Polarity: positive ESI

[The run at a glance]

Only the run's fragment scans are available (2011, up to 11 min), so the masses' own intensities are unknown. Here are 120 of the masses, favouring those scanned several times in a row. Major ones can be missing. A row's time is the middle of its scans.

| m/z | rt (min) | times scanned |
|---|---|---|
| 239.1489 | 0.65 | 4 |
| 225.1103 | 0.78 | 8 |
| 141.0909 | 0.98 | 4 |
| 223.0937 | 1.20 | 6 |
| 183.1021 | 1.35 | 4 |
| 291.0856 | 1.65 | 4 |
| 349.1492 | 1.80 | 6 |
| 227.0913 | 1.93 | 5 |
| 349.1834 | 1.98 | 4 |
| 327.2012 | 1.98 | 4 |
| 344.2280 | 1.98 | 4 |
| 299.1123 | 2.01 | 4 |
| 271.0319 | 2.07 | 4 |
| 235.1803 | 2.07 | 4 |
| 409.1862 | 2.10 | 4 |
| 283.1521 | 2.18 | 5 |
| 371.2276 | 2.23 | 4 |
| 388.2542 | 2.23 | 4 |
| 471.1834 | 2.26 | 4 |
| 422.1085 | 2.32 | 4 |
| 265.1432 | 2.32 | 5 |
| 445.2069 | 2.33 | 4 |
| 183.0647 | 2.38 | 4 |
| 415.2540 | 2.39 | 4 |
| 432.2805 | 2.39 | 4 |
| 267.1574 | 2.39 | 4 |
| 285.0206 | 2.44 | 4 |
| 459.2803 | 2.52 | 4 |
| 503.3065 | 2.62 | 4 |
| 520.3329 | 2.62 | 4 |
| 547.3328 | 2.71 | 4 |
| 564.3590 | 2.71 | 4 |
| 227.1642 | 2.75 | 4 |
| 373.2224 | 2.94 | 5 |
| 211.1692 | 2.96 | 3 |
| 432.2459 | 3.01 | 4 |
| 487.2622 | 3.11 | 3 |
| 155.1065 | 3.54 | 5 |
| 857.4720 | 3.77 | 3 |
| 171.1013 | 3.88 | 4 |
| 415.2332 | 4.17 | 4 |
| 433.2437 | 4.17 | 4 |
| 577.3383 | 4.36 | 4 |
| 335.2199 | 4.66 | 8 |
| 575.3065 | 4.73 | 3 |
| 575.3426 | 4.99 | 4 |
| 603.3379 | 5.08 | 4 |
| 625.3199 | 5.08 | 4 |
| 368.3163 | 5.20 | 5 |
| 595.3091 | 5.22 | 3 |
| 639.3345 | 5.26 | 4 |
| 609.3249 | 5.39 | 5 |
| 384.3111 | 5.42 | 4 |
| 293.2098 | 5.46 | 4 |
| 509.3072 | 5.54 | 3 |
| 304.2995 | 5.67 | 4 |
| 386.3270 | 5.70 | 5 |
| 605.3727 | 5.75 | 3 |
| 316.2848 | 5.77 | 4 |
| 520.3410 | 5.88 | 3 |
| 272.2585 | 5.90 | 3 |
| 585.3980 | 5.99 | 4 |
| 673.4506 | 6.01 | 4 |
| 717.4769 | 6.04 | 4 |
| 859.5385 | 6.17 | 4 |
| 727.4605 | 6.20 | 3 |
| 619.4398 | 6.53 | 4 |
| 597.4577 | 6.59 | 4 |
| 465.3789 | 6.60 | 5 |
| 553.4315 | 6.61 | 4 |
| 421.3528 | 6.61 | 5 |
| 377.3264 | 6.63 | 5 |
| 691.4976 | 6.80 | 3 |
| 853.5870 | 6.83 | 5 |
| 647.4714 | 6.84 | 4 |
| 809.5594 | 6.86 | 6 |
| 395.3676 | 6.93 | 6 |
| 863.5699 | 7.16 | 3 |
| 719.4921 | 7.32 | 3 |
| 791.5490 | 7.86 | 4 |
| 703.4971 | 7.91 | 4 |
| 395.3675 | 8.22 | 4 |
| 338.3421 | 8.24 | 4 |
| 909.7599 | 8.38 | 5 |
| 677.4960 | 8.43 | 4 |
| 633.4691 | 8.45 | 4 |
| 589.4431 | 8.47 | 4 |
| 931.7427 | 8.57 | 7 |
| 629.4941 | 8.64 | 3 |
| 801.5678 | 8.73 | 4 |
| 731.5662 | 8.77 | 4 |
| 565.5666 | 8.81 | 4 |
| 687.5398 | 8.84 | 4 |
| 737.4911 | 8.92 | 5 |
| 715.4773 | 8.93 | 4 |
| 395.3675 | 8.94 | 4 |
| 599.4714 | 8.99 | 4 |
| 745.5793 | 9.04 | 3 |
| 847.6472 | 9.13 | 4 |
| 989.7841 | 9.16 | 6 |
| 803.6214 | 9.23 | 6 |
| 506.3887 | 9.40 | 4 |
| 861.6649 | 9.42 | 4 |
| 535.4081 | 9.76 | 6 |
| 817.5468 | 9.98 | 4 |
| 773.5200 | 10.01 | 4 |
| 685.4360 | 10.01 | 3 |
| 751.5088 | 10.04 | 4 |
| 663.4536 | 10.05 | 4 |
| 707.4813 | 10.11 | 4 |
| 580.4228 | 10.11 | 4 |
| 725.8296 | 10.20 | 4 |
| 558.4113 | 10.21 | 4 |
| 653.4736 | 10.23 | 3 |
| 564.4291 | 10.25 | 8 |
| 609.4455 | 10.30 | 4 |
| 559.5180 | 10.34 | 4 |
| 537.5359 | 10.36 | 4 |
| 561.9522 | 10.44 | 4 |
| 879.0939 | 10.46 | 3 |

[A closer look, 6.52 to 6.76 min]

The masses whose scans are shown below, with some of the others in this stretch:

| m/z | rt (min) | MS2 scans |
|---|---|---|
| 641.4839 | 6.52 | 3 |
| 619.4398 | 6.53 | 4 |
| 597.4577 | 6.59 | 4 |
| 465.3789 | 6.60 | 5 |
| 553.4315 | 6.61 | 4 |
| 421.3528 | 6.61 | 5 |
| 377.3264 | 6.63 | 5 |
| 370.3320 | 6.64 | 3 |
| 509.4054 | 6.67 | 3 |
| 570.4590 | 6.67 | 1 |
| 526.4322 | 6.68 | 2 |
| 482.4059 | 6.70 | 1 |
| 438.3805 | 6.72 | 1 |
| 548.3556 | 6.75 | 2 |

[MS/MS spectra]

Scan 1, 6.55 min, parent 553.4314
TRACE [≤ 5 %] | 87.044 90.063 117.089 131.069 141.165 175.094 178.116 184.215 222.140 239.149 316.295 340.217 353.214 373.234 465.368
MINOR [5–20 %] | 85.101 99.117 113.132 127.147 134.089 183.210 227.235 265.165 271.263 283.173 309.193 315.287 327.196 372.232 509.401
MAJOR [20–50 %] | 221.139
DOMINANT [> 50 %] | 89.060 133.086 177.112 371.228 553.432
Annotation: Ion C29H61O9+, likely [M+H]+ of C29H60O9; structure open. Class: Organooxygen compounds.
Possible structures for C29H60O9 [M+H]+ (probability):
CCCCCCCCCCCCCOCCOCCOCCOCCOCCOCCOCCOCCO, p=36%
CC(C)CCCCCCCCCCOCCOCCOCCOCCOCCOCCOCCOCCO, p=5%
other, p=59%
Fragment ions:
553.432 = C29H61O9+ precursor
371.228 = C16H35O9+
315.287 = C19H39O3+
283.173 = C12H27O7+
271.263 = C17H35O2+
265.165 = C12H25O6+
183.210 = C13H27+
177.112 = C8H17O4+
133.086 = C6H13O3+
127.147 = C9H19+
113.132 = C8H17+
99.117 = C7H15+
89.060 = C4H9O2+
85.101 = C6H13+

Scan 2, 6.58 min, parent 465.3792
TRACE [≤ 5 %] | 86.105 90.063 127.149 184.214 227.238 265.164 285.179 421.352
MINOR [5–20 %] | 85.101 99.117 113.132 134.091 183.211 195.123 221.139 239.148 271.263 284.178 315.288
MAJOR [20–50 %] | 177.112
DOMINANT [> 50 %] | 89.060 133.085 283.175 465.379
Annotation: Ion C25H53O7+, likely [M+H]+ of C25H52O7; structure open.
Possible structures for C25H52O7 [M+H]+ (probability):
CCCCCCCCCCCCCOCCOCCOCCOCCOCCOCCO, p=34%
CC(C)CCCCCCCCCCOCCOCCOCCOCCOCCOCCO, p=13%
other, p=53%
Fragment ions:
465.379 = C25H53O7+ precursor
315.288 = C19H39O3+
283.175 = C12H27O7+
271.263 = C17H35O2+
239.148 = C10H23O6+
195.123 = C8H19O5+
127.149 = C9H19+
113.132 = C8H17+
99.117 = C7H15+
85.101 = C6H13+

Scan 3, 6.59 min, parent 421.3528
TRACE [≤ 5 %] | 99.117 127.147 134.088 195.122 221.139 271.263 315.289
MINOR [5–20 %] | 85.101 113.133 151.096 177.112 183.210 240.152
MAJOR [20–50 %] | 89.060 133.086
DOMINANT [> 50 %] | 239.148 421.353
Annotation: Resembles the [M+H]+ spectrum of Laureth-5 (CCCCCCCCCCCCOCCOCCOCCOCCOCCO, m/z 407.3367); the precursor differs by +CH2. Ion C23H49O6+, neutral C23H48O6. Most simply one more CH2 (methylated form or homolog), position undetermined. The link is tentative.
Fragment ions:
421.353 = C23H49O6+ precursor
239.148 = C10H23O6+
195.122 = C8H19O5+
183.210 = C13H27+
151.096 = C6H15O4+
127.147 = C9H19+
113.133 = C8H17+
99.117 = C7H15+
85.101 = C6H13+

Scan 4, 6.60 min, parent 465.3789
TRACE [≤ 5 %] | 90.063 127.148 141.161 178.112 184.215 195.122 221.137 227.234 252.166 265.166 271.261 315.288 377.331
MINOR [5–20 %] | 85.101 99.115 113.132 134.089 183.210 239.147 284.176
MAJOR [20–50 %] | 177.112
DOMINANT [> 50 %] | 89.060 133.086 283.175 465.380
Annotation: Ion C25H53O7+, likely [M+H]+ of C25H52O7; structure open.
Possible structures for C25H52O7 [M+H]+ (probability):
CCCCCCCCCCCCCOCCOCCOCCOCCOCCOCCO, p=34%
CC(C)CCCCCCCCCCOCCOCCOCCOCCOCCOCCO, p=13%
other, p=53%
Fragment ions:
465.380 = C25H53O7+ precursor
315.288 = C19H39O3+
283.175 = C12H27O7+
271.261 = C17H35O2+
183.210 = C13H27+
113.132 = C8H17+
85.101 = C6H13+

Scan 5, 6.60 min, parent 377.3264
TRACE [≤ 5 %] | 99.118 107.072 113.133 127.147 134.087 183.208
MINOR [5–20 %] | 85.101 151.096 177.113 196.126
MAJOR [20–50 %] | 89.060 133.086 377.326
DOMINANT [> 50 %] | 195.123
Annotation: Ion C21H45O5+, likely [M+H]+ of C21H44O5; structure open.
Possible structures for C21H44O5 [M+H]+ (probability):
2-[2-[2-(2-tridecoxyethoxy)ethoxy]ethoxy]ethanol, CCCCCCCCCCCCCOCCOCCOCCOCCO, p=43%
2-[2-[2-[2-(11-methyldodecoxy)ethoxy]ethoxy]ethoxy]ethanol, CC(C)CCCCCCCCCCOCCOCCOCCOCCO, p=5%
other, p=52%
Fragment ions:
377.326 = C21H45O5+ precursor
195.123 = C8H19O5+
151.096 = C6H15O4+
113.133 = C8H17+
85.101 = C6H13+

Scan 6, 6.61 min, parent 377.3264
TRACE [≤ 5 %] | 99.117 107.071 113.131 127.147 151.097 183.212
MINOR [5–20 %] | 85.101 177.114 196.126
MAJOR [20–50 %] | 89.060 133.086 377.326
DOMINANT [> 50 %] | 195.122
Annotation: Ion C21H45O5+, likely [M+H]+ of C21H44O5; structure open.
Possible structures for C21H44O5 [M+H]+ (probability):
2-[2-[2-(2-tridecoxyethoxy)ethoxy]ethoxy]ethanol, CCCCCCCCCCCCCOCCOCCOCCOCCO, p=43%
2-[2-[2-[2-(11-methyldodecoxy)ethoxy]ethoxy]ethoxy]ethanol, CC(C)CCCCCCCCCCOCCOCCOCCOCCO, p=5%
other, p=52%
Fragment ions:
377.326 = C21H45O5+ precursor
195.122 = C8H19O5+
151.097 = C6H15O4+
85.101 = C6H13+

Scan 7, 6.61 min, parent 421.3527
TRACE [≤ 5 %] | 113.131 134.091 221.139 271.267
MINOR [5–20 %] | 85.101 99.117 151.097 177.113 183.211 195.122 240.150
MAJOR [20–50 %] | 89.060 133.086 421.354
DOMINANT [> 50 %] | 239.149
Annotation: Level 3: related to the [M+H]+ ion of Laureth-5, CCCCCCCCCCCCOCCOCCOCCOCCOCCO, with +CH2 (+14.0157 Da). Formula C23H48O6, [M+H]+. Likely change: one more CH2 (methylated form or homolog).
Fragment ions:
421.354 = C23H49O6+ precursor
239.149 = C10H23O6+
195.122 = C8H19O5+
183.211 = C13H27+
151.097 = C6H15O4+
99.117 = C7H15+
85.101 = C6H13+

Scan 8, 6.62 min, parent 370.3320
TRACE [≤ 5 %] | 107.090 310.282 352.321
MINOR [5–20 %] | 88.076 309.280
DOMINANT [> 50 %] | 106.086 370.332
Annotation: [M+H]+ of C22H43NO3. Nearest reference: FA 18:1 amide of diethanolamine; the fit is partial.
Fragment ions:
370.332 = C22H44NO3+ precursor
352.321 = C22H42NO2+ loss of H2O
106.086 = C4H12NO2+
88.076 = C4H10NO+

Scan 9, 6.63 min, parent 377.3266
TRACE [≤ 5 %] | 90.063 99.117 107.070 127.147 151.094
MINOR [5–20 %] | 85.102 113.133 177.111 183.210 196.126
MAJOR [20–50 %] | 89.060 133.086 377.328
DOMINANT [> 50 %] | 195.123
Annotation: Ion C21H45O5+, likely [M+H]+ of C21H44O5; structure open.
Possible structures for C21H44O5 [M+H]+ (probability):
2-[2-[2-(2-tridecoxyethoxy)ethoxy]ethoxy]ethanol, CCCCCCCCCCCCCOCCOCCOCCOCCO, p=43%
2-[2-[2-[2-(11-methyldodecoxy)ethoxy]ethoxy]ethoxy]ethanol, CC(C)CCCCCCCCCCOCCOCCOCCOCCO, p=5%
other, p=52%
Fragment ions:
377.328 = C21H45O5+ precursor
195.123 = C8H19O5+
183.210 = C13H27+
113.133 = C8H17+
107.070 = C4H11O3+
85.102 = C6H13+

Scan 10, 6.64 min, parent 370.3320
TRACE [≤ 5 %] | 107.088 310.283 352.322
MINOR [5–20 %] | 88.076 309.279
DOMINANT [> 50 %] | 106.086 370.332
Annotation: C22H43NO3, [M+H]+: FA 18:1 amide of diethanolamine or an isomer (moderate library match).
Fragment ions:
370.332 = C22H44NO3+ precursor
352.322 = C22H42NO2+ loss of H2O
309.279 = C20H37O2+ loss of C2H7NO
106.086 = C4H12NO2+
88.076 = C4H10NO+

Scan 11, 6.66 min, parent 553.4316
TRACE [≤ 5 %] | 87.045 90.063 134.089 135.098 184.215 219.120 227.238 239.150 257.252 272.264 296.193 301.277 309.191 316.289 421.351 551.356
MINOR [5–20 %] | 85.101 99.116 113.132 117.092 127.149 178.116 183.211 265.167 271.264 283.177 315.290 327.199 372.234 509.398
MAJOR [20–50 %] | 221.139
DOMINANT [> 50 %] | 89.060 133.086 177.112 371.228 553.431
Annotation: Ion C29H61O9+, likely [M+H]+ of C29H60O9; structure open. Class: Organooxygen compounds.
Possible structures for C29H60O9 [M+H]+ (probability):
CCCCCCCCCCCCCOCCOCCOCCOCCOCCOCCOCCOCCO, p=36%
CC(C)CCCCCCCCCCOCCOCCOCCOCCOCCOCCOCCOCCO, p=5%
other, p=59%
Fragment ions:
553.431 = C29H61O9+ precursor
371.228 = C16H35O9+
315.290 = C19H39O3+
227.238 = C15H31O+
221.139 = C10H21O5+
183.211 = C13H27+
177.112 = C8H17O4+
133.086 = C6H13O3+
113.132 = C8H17+
99.116 = C7H15+
89.060 = C4H9O2+
85.101 = C6H13+

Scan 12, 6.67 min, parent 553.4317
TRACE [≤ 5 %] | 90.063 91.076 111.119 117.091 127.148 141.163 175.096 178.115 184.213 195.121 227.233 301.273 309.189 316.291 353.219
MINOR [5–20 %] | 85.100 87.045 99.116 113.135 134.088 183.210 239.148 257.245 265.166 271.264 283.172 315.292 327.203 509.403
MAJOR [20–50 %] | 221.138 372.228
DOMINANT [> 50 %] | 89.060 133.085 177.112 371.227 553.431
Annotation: Ion C29H61O9+, likely [M+H]+ of C29H60O9; structure open. Class: Organooxygen compounds.
Possible structures for C29H60O9 [M+H]+ (probability):
CCCCCCCCCCCCCOCCOCCOCCOCCOCCOCCOCCOCCO, p=36%
CC(C)CCCCCCCCCCOCCOCCOCCOCCOCCOCCOCCOCCO, p=5%
other, p=59%
Fragment ions:
553.431 = C29H61O9+ precursor
509.403 = C27H57O8+ loss of C2H4O
371.227 = C16H35O9+
309.189 = C14H29O7+
301.273 = C18H37O3+
271.264 = C17H35O2+
239.148 = C10H23O6+
221.138 = C10H21O5+
183.210 = C13H27+
177.112 = C8H17O4+
133.085 = C6H13O3+
117.091 = C6H13O2+
99.116 = C7H15+
89.060 = C4H9O2+
87.045 = C4H7O2+
85.100 = C6H13+

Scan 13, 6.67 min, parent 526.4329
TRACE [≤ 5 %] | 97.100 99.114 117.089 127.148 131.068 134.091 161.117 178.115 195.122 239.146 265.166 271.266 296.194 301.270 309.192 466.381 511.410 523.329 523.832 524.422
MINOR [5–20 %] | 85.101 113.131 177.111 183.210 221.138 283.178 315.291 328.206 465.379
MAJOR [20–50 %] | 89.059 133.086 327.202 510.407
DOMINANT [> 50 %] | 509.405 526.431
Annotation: Ion C27H60NO8+, likely [M+NH4]+ of C27H56O8; structure open. Class: Organooxygen compounds.
Possible structures for C27H56O8 [M+NH4]+ (probability):
CCCCCCCCCCCCCOCCOCCOCCOCCOCCOCCOCCO, p=23%
CC(C)CCCCCCCCCCOCCOCCOCCOCCOCCOCCOCCO, p=16%
other, p=61%
Fragment ions:
526.431 = C27H60NO8+ precursor
509.405 = C27H57O8+ loss of NH3
465.379 = C25H53O7+ loss of C2H7NO
327.202 = C14H31O8+
183.210 = C13H27+
113.131 = C8H17+
85.101 = C6H13+

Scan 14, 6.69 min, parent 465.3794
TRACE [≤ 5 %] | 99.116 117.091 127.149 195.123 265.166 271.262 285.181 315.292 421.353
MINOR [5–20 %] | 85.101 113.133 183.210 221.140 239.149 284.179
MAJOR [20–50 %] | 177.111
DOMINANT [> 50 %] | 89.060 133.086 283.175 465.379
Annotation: Ion C25H53O7+, likely [M+H]+ of C25H52O7; structure open.
Possible structures for C25H52O7 [M+H]+ (probability):
CCCCCCCCCCCCCOCCOCCOCCOCCOCCOCCO, p=34%
CC(C)CCCCCCCCCCOCCOCCOCCOCCOCCOCCO, p=13%
other, p=53%
Fragment ions:
465.379 = C25H53O7+ precursor
283.175 = C12H27O7+
239.149 = C10H23O6+
195.123 = C8H19O5+
183.210 = C13H27+
113.133 = C8H17+
85.101 = C6H13+

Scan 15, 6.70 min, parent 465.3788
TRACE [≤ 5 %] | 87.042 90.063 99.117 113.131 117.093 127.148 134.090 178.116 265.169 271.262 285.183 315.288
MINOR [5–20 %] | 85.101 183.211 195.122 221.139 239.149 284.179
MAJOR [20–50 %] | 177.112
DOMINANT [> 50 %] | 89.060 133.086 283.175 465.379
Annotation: Ion C25H53O7+, likely [M+H]+ of C25H52O7; structure open.
Possible structures for C25H52O7 [M+H]+ (probability):
CCCCCCCCCCCCCOCCOCCOCCOCCOCCOCCO, p=34%
CC(C)CCCCCCCCCCOCCOCCOCCOCCOCCOCCO, p=13%
other, p=53%
Fragment ions:
465.379 = C25H53O7+ precursor
315.288 = C19H39O3+
283.175 = C12H27O7+
239.149 = C10H23O6+
195.122 = C8H19O5+
183.211 = C13H27+
99.117 = C7H15+
85.101 = C6H13+

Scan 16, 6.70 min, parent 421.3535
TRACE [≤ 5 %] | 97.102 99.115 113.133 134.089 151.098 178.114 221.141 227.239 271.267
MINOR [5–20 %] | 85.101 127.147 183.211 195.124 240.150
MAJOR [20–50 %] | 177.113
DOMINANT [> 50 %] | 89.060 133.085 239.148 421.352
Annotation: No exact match. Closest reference: Laureth-5, CCCCCCCCCCCCOCCOCCOCCOCCOCCO ([M+H]+ 407.3367), shifted by +14.0157 (+CH2). Formula C23H48O6, [M+H]+. Reads as one more CH2 (methylated form or homolog).
Fragment ions:
421.352 = C23H49O6+ precursor
239.148 = C10H23O6+
183.211 = C13H27+
127.147 = C9H19+
113.133 = C8H17+
97.102 = C7H13+
85.101 = C6H13+

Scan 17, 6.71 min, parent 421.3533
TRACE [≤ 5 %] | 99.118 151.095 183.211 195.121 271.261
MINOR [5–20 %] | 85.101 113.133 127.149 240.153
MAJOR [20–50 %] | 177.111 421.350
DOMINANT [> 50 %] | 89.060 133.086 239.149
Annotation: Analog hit: Laureth-5 | CCCCCCCCCCCCOCCOCCOCCOCCOCCO | [M+H]+ | delta +14.0157 | +CH2. Likely C23H48O6, observed as [M+H]+. Probably one more CH2 (methylated form or homolog); the site is not known.
Fragment ions:
421.350 = C23H49O6+ precursor
239.149 = C10H23O6+
183.211 = C13H27+
85.101 = C6H13+

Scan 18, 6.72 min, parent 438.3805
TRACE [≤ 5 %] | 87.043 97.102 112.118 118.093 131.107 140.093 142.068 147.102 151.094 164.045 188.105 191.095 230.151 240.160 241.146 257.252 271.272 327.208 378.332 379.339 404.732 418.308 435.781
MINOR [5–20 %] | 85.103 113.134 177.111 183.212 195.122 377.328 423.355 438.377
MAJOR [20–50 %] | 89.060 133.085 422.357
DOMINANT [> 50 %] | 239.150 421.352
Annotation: Ion C23H52NO6+, likely [M+NH4]+ of C23H48O6; structure open.
Fragment ions:
438.377 = C23H52NO6+ precursor
421.352 = C23H49O6+ loss of NH3
195.122 = C8H19O5+

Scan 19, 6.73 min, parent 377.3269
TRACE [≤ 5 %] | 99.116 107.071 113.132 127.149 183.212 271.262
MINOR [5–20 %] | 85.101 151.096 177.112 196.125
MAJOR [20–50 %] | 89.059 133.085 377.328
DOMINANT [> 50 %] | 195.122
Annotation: Ion C21H45O5+, likely [M+H]+ of C21H44O5; structure open. Class: Organooxygen compounds.
Possible structures for C21H44O5 [M+H]+ (probability):
2-[2-[2-(2-tridecoxyethoxy)ethoxy]ethoxy]ethanol, CCCCCCCCCCCCCOCCOCCOCCOCCO, p=43%
2-[2-[2-[2-(11-methyldodecoxy)ethoxy]ethoxy]ethoxy]ethanol, CC(C)CCCCCCCCCCOCCOCCOCCOCCO, p=5%
other, p=52%
Fragment ions:
377.328 = C21H45O5+ precursor
195.122 = C8H19O5+
151.096 = C6H15O4+
107.071 = C4H11O3+
85.101 = C6H13+

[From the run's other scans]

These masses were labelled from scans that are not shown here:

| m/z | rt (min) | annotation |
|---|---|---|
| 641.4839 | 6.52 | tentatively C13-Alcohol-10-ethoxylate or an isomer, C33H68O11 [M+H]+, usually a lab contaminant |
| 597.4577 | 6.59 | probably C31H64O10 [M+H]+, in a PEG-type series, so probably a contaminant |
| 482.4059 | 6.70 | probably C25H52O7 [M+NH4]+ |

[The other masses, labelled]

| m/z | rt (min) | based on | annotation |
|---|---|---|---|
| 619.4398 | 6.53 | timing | probably [M+Na]+ of the molecule that gives 597.4577 (C31H64O10), in a PEG-type series, so probably a contaminant |
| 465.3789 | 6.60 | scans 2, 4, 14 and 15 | probably C25H52O7 [M+H]+, in a PEG-type series, so probably a contaminant |
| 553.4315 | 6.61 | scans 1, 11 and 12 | probably C29H60O9 [M+H]+, in a PEG-type series, so probably a contaminant |
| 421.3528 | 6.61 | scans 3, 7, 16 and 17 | probably C23H48O6 [M+H]+, in a PEG-type series, so probably a contaminant |
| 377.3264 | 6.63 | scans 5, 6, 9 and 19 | probably C21H44O5 [M+H]+, in a PEG-type series, so probably a contaminant |
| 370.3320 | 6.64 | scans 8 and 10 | tentatively FA 18:1 amide of diethanolamine or an isomer, C22H43NO3 [M+H]+, usually a lab contaminant |
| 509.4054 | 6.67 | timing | probably [M+H]+ of the molecule that gives 526.4322 (C27H56O8) |
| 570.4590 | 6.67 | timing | probably [M+NH4]+ of the molecule that gives 553.4315 (C29H60O9), in a PEG-type series, so probably a contaminant |
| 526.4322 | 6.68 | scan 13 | probably C27H56O8 [M+NH4]+ |
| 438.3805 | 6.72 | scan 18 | probably C23H48O6 [M+NH4]+ |
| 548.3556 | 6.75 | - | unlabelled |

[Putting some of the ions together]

- At 6.59 min, 2 masses probably come from one molecule, C31H64O10, in a PEG-type series, so probably a contaminant: 597.4577 [M+H]+ and 619.4398 [M+Na]+.
- At 6.61 min, 2 masses probably come from one molecule, C29H60O9, in a PEG-type series, so probably a contaminant: 553.4315 [M+H]+ and 570.4590 [M+NH4]+.
- At 6.68 min, 2 masses probably come from one molecule, C27H56O8: 526.4322 [M+NH4]+ and 509.4054 [M+H]+.